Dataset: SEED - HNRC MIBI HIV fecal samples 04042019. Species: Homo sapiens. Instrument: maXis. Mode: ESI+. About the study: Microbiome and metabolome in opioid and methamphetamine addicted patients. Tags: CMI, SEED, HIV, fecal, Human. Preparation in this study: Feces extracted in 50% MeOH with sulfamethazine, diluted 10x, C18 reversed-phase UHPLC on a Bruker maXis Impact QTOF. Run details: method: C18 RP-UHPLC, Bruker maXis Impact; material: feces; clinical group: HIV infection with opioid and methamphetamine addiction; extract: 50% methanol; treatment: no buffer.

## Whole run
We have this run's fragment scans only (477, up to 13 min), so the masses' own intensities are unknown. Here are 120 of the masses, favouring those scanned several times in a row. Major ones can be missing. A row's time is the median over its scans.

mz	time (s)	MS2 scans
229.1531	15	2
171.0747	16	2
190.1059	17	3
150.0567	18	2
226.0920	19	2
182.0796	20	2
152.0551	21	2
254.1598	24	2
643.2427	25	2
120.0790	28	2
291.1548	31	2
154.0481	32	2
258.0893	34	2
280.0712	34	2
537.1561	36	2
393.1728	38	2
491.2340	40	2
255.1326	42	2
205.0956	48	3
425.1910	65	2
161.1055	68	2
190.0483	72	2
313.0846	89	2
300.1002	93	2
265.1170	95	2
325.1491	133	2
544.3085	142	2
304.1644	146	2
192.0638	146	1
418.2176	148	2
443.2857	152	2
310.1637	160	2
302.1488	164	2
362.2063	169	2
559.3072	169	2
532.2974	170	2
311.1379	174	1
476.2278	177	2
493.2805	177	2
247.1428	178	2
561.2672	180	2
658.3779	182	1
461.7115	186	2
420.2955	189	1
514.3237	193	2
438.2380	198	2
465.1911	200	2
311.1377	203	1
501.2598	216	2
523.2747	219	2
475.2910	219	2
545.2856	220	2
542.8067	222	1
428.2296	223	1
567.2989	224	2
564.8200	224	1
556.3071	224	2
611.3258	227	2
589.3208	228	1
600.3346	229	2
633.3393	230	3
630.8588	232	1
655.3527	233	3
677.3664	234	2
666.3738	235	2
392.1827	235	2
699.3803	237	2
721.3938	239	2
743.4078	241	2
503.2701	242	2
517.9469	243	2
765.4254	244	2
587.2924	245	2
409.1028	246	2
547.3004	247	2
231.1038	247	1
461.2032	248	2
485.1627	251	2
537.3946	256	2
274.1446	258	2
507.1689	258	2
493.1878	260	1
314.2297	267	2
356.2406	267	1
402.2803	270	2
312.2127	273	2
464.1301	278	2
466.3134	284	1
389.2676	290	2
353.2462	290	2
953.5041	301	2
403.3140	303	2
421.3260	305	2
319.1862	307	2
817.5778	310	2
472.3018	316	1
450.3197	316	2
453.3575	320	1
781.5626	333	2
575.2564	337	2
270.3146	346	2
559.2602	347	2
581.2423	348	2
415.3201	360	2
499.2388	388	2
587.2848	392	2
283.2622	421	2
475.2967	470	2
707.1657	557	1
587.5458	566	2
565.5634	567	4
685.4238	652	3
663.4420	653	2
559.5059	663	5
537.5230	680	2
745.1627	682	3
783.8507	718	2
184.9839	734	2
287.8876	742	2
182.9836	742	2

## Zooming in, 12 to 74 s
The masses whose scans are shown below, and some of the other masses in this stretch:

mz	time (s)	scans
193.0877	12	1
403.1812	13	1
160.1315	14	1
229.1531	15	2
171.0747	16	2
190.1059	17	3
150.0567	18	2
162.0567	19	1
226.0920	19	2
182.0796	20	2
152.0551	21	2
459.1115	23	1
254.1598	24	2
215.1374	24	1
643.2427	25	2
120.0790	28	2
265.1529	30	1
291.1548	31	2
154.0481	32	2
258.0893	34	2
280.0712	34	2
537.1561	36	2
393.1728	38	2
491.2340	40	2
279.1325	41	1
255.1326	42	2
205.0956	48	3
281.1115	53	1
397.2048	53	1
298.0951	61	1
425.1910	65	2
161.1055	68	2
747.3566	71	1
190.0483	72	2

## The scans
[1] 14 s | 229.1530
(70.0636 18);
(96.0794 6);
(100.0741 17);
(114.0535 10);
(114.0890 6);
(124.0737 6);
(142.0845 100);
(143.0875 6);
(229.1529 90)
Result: [M]+ of C11H21N2O3; best candidate, uncertain: Tmap, CC(C(=O)N1CCCC1C(=O)[O-])[N+](C)(C)C.
Ranked candidates:
- Tmap, CC(C(=O)N1CCCC1C(=O)[O-])[N+](C)(C)C as [M]+: 0.67
- C[N+](C)(C)CCC(=O)N1CCCC1C(=O)O as [M]+ (in silico): 0.03
- not listed: 0.30

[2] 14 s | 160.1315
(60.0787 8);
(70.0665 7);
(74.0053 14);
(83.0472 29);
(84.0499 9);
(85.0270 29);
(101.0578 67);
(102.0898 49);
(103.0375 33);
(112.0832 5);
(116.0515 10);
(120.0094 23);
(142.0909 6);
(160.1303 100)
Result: The ion is C8H18NO2+. This scan alone may not settle the call.

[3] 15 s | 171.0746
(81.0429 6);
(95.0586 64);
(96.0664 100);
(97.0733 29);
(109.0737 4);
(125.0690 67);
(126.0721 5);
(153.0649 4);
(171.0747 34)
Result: [M+H]+ of C7H10N2O3; best candidate, uncertain: 1-methyl-5-imidazolelactic acid, Cn1cncc1CC(O)C(=O)O. Class: Azoles.
Ranked candidates for C7H10N2O3 [M+H]+:
- 1-methyl-5-imidazolelactic acid, Cn1cncc1CC(O)C(=O)O: 0.63
- 2-hydroxy-3-(1-methylimidazol-4-yl)propanoic acid, Cn1cnc(CC(O)C(=O)O)c1: 0.07
- not listed: 0.30

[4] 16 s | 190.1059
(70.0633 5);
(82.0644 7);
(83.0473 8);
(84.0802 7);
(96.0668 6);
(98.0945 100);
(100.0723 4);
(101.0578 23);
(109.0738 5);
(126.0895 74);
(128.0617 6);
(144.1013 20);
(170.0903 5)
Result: The ion is C8H16NO4+. Class: Carboxylic acids and derivatives.

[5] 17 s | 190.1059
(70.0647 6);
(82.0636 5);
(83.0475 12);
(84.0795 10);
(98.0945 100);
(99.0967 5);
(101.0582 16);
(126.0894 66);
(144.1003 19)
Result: Fragments: 144.1003 C7H14NO2+, 126.0894 C7H12NO+, 98.0945 C6H12N+, 84.0795 C5H10N+, 83.0475 C5H7O+, 70.0647 C4H8N+. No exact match. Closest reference: Azelaic acid, O=C(O)CCCCCCCC(=O)O ([M+H]+ 189.1121), shifted by +0.9952 (+N -CH). That gives C8H15NO4 ([M+H]+). Treat the relationship as a lead only.

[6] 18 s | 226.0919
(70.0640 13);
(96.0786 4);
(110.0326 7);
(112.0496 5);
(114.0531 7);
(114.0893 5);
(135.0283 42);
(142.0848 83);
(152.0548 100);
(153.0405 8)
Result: [M+H]+ of C8H11N5O3, probably Acyclovir, Nc1nc(O)c2ncn(COCCO)c2n1. Class: Imidazopyrimidines.
Ranked candidates for C8H11N5O3 [M+H]+:
- Acyclovir, Nc1nc(O)c2ncn(COCCO)c2n1: 0.86
- not listed: 0.14

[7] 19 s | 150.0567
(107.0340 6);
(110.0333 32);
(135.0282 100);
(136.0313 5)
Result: The ion is C5H12NO2S+. This scan alone may not settle the call. Much of the strong signal is not assigned to this ion.

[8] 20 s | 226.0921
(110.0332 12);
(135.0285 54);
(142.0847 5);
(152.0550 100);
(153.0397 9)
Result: Losses: C3H6O2 (methyl acetate or propionic acid) to 152.0550. Marker ions: 152.0550 protonated guanine. Level 2: Acyclovir | C8H11N5O3 | [M+H]+ | Nc1nc2c(ncn2COCCO)c(=O)[nH]1. Compound class: Organoheterocyclic compounds / Imidazopyrimidines.

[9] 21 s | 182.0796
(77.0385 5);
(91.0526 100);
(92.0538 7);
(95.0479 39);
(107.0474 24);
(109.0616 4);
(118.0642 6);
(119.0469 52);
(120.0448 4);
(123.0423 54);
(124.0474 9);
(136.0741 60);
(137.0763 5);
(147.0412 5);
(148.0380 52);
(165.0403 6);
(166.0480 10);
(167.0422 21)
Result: Level 3: C9H11NO3 | [M+H]+ | Tyrosine or isomer | c1(CC(N)C(=O)O)ccc(O)cc1. Class: Organic acids and derivatives / Carboxylic acids and derivatives.

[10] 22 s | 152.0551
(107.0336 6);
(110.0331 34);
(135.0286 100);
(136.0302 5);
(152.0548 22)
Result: C5H5N5O, seen as [M+H]+. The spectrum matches guanine, Nc1nc(=O)c2[nH]cnc2[nH]1 (MSI level 2). Ambiguous: Isoguanine (Nc1nc(=O)[nH]c2nc[nH]c12) fits too. Class: Imidazopyrimidines.

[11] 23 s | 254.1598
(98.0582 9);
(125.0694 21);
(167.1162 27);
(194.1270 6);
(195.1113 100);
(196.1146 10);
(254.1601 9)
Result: [M+H]+ of C11H19N5O2; a weak lead is Verpacamide A, NC(N)=NCCCC1NC(=O)C2CCCN2C1=O or something close to it. Class: Carboxylic acids and derivatives.

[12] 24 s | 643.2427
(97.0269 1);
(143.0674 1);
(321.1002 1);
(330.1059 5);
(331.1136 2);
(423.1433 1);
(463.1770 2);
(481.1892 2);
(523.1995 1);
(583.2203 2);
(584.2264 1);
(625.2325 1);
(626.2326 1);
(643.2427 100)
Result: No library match. Candidate ion formulas, none certain: C26H43O18+ 0.65; C39H35N2O7+ 0.18. Losses from the precursor: H2O to 625.2325, C2H4O2 to 583.2203, C6H10O5 to 481.1892, C6H12O6 to 463.1770.

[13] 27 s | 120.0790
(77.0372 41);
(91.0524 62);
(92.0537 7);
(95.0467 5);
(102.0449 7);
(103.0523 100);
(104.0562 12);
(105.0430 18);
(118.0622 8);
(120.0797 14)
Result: The ion is C8H10N+.

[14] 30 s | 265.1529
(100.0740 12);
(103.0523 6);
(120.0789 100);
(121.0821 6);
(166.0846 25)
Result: Peaks explained: 166.0846 C9H12NO2+, 120.0789 C8H10N+, 103.0523 C8H7+, 100.0740 C5H10NO+. [M+H]+ of C14H20N2O3; a weak lead is 2-(5-aminopentanoylamino)-3-phenylpropanoic acid, NCCCCC(=O)NC(Cc1ccccc1)C(=O)O or something close to it. Class: Carboxylic acids and derivatives.
Ranked candidates for C14H20N2O3 [M+H]+:
- 2-(5-aminopentanoylamino)-3-phenylpropanoic acid, NCCCCC(=O)NC(Cc1ccccc1)C(=O)O: 0.24
- 2-(4-aminopentanoylamino)-3-phenylpropanoic acid, CC(N)CCC(=O)NC(Cc1ccccc1)C(=O)O: 0.11
- 2-[(4-amino-2-methylbutanoyl)amino]-3-phenylpropanoic acid, CC(CCN)C(=O)NC(Cc1ccccc1)C(=O)O: 0.04
- not listed: 0.61

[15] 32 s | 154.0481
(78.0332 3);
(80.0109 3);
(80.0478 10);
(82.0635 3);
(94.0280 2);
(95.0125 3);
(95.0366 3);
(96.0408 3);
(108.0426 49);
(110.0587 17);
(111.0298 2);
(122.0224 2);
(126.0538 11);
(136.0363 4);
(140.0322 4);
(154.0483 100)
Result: C7H8NO3+; most likely C7H7NO3 as [M+H]+. No structure assigned. Class: Pyridines and derivatives.
Ranked candidates for C7H7NO3 [M+H]+:
- 1-Methyl-6-oxo-1,6-dihydropyridine-3-carboxylic acid, Cn1cc(C(=O)O)ccc1=O: 0.19
- not listed: 0.81

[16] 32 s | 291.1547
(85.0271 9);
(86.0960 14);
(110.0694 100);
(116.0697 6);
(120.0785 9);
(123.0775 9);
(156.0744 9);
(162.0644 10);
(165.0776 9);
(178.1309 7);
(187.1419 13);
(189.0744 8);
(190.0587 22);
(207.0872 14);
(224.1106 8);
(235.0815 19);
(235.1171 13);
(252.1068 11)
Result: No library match. No confident formula. Low-mass fragments fit 116.0697 C5H10NO2+, 86.0960 C5H12N+.

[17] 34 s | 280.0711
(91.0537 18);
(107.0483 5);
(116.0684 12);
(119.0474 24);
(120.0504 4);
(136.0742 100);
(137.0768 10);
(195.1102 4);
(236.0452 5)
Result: C10H15N3NaO3S+; most likely C10H15N3O3S as [M+Na]+. No structure assigned. This ion alone may not settle the call.

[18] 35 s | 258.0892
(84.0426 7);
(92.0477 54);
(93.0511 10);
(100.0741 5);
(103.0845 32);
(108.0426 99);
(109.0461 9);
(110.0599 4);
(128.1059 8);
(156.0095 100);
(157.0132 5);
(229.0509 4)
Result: Elutes with scan 17, and the two masses fit one molecule, C10H15N3O3S, as [M+Na]+ there and [M+H]+ here. The ion is then C10H16N3O3S+.

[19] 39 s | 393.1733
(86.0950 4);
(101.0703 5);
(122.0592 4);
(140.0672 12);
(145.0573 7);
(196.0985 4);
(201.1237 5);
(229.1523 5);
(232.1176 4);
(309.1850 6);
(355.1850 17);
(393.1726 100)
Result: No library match. No confident formula. Low-mass fragments fit 101.0703 C4H9N2O+, 86.0950 C5H12N+.

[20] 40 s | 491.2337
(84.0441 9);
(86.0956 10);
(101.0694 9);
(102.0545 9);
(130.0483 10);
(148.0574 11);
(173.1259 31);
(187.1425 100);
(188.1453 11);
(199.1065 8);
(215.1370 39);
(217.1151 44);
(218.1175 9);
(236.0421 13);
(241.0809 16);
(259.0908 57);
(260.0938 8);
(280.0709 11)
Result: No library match. No confident formula. Low-mass fragments fit 102.0545 C4H8NO2+, 101.0694 C4H9N2O+, 86.0956 C5H12N+, 84.0441 C4H6NO+.

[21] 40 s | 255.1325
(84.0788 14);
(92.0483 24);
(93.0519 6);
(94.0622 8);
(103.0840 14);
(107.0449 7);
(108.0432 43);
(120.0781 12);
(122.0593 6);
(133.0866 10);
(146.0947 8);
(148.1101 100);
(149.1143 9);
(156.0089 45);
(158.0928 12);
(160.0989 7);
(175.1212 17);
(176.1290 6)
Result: Fragment formulas: 175.1212 C11H15N2+, 148.1101 C10H14N+, 108.0432 C6H6NO+, 103.0840 C4H11N2O+, 92.0483 C6H6N+, 84.0788 C5H10N+. [M+H]+ of C12H18N2O4; a weak lead is pyrraline, NC(CCCCn1c(C=O)ccc1CO)C(=O)O or something close to it.
Ranked candidates for C12H18N2O4 [M+H]+:
- pyrraline, NC(CCCCn1c(C=O)ccc1CO)C(=O)O: 0.45
- not listed: 0.55

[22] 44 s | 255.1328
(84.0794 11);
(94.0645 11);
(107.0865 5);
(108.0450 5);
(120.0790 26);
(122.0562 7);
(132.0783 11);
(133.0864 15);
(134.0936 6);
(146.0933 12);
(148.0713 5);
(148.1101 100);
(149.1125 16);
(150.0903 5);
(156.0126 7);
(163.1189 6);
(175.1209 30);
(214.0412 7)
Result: C12H19N2O4+; most likely C12H18N2O4 as [M+H]+. No structure assigned.

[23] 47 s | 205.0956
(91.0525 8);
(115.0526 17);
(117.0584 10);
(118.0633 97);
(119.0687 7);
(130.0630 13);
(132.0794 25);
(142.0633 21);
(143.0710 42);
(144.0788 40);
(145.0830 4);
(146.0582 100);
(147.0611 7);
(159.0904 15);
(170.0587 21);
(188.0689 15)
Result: Peaks explained: 146.0582 C9H8NO+, 144.0788 C10H10N+, 132.0794 C9H10N+, 118.0633 C8H8N+. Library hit: Tryptophan; C11H12N2O2; [M+H]+; NC(Cc1c[nH]c2ccccc12)C(=O)O. Belongs to Organoheterocyclic compounds / Indoles and derivatives.

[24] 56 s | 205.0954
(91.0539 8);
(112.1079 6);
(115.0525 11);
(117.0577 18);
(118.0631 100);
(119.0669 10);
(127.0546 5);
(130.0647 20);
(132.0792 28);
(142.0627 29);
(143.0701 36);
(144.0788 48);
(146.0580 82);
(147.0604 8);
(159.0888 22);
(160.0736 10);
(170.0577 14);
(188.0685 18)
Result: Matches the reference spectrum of Tryptophan. Formula C11H12N2O2, ion [M+H]+, structure NC(Cc1c[nH]c2ccccc12)C(=O)O. Class: Organoheterocyclic compounds / Indoles and derivatives.

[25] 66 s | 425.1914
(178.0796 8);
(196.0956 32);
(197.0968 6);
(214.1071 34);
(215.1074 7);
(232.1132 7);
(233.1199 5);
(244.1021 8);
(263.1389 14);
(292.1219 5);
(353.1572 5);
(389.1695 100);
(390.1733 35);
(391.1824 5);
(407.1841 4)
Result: C20H29N2O8+; most likely C20H28N2O8 as [M+H]+. No structure assigned. Class: Carboxylic acids and derivatives.
Ranked candidates for C20H28N2O8 [M+H]+:
- O=C(O)C(Cc1ccccc1)NC(=O)C1CCCN1CC(=O)C(O)C(O)C(O)CO (in silico): 0.18
- O=C(O)C(Cc1ccccc1)NC(=O)C1CCCN1CC1(O)OC(CO)C(O)C1O (in silico): 0.06
- not listed: 0.76

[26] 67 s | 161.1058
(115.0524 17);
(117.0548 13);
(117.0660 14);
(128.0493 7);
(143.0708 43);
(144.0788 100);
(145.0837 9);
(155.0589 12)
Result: [M+H]+ of C10H12N2, probably Tryptamine, NCCc1c[nH]c2ccccc12. Class: Indoles and derivatives. This scan alone may not settle the call.
Ranked candidates for C10H12N2 [M+H]+:
- Tryptamine, NCCc1c[nH]c2ccccc12: 0.75
- not listed: 0.25

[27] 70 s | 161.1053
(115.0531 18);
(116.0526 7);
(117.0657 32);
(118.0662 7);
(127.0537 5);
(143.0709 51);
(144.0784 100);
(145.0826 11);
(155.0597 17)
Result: [M+H]+ of C10H12N2, probably Tryptamine, NCCc1c[nH]c2ccccc12. Class: Indoles and derivatives. This scan alone may not settle the call.
Ranked candidates for C10H12N2 [M+H]+:
- Tryptamine, NCCc1c[nH]c2ccccc12: 0.74
- not listed: 0.26

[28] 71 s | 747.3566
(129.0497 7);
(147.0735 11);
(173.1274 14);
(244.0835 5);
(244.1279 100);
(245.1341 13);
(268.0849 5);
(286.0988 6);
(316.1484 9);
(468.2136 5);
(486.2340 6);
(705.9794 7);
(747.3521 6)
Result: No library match. Candidate ion formulas, none certain: C40H52ClN6O6+ 0.26. Low-mass fragments fit 147.0735 C5H11N2O3+.

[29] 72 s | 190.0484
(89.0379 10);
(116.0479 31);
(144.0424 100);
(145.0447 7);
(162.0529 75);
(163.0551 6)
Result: [M+H]+ of C10H7NO3, probably Kynurenic acid, O=C(O)c1cc(=O)c2ccccc2[nH]1. Class: Quinolines and derivatives.
Ranked candidates for C10H7NO3 [M+H]+:
- Kynurenic acid, O=C(O)c1cc(=O)c2ccccc2[nH]1: 0.77
- 8-hydroxy-2-quinolinecarboxylic acid, O=C(O)c1ccc2cccc(O)c2n1: 0.05
- not listed: 0.18

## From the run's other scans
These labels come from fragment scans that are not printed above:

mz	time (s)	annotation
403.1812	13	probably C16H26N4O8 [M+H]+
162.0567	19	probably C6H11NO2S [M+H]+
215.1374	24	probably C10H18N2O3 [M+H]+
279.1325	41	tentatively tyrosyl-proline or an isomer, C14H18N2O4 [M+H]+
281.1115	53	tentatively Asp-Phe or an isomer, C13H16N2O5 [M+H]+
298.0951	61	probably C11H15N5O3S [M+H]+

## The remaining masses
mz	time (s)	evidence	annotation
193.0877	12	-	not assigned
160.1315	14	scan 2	probably C8H18NO2+
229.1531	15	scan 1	tentatively Tmap, C11H21N2O3 [M]+
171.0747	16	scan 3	tentatively 1-methyl-5-imidazolelactic acid, C7H10N2O3 [M+H]+
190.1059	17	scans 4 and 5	probably C8H15NO4 [M+H]+
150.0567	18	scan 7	probably C5H12NO2S+ (the spectrum may be mixed)
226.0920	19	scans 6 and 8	likely Acyclovir, C8H11N5O3 [M+H]+
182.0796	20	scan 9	tentatively Tyrosine or an isomer, C9H11NO3 [M+H]+
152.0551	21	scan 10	putatively guanine or an isomer, C5H5N5O [M+H]+
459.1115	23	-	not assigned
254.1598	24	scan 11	tentatively Verpacamide A or an isomer, C11H19N5O2 [M+H]+
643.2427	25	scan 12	not assigned
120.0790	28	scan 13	C8H10N+
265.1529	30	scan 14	tentatively 2-(5-aminopentanoylamino)-3-phenylpropanoic acid or an isomer, C14H20N2O3 [M+H]+
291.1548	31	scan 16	not assigned
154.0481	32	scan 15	probably C7H7NO3 [M+H]+
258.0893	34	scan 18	probably C10H15N3O3S [M+H]+
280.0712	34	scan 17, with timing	probably [M+Na]+ of the molecule that gives 258.0893 (C10H15N3O3S)
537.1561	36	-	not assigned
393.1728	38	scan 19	not assigned
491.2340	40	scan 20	not assigned
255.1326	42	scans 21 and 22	tentatively pyrraline or an isomer, C12H18N2O4 [M+H]+
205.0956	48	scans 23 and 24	putatively Tryptophan, C11H12N2O2 [M+H]+
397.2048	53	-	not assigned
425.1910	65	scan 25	probably C20H28N2O8 [M+H]+
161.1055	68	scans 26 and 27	likely Tryptamine, C10H12N2 [M+H]+
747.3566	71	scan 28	not assigned
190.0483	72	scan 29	likely Kynurenic acid, C10H7NO3 [M+H]+

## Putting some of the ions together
- At 34 s, 2 masses probably come from one molecule, C10H15N3O3S: 258.0893 [M+H]+ and 280.0712 [M+Na]+.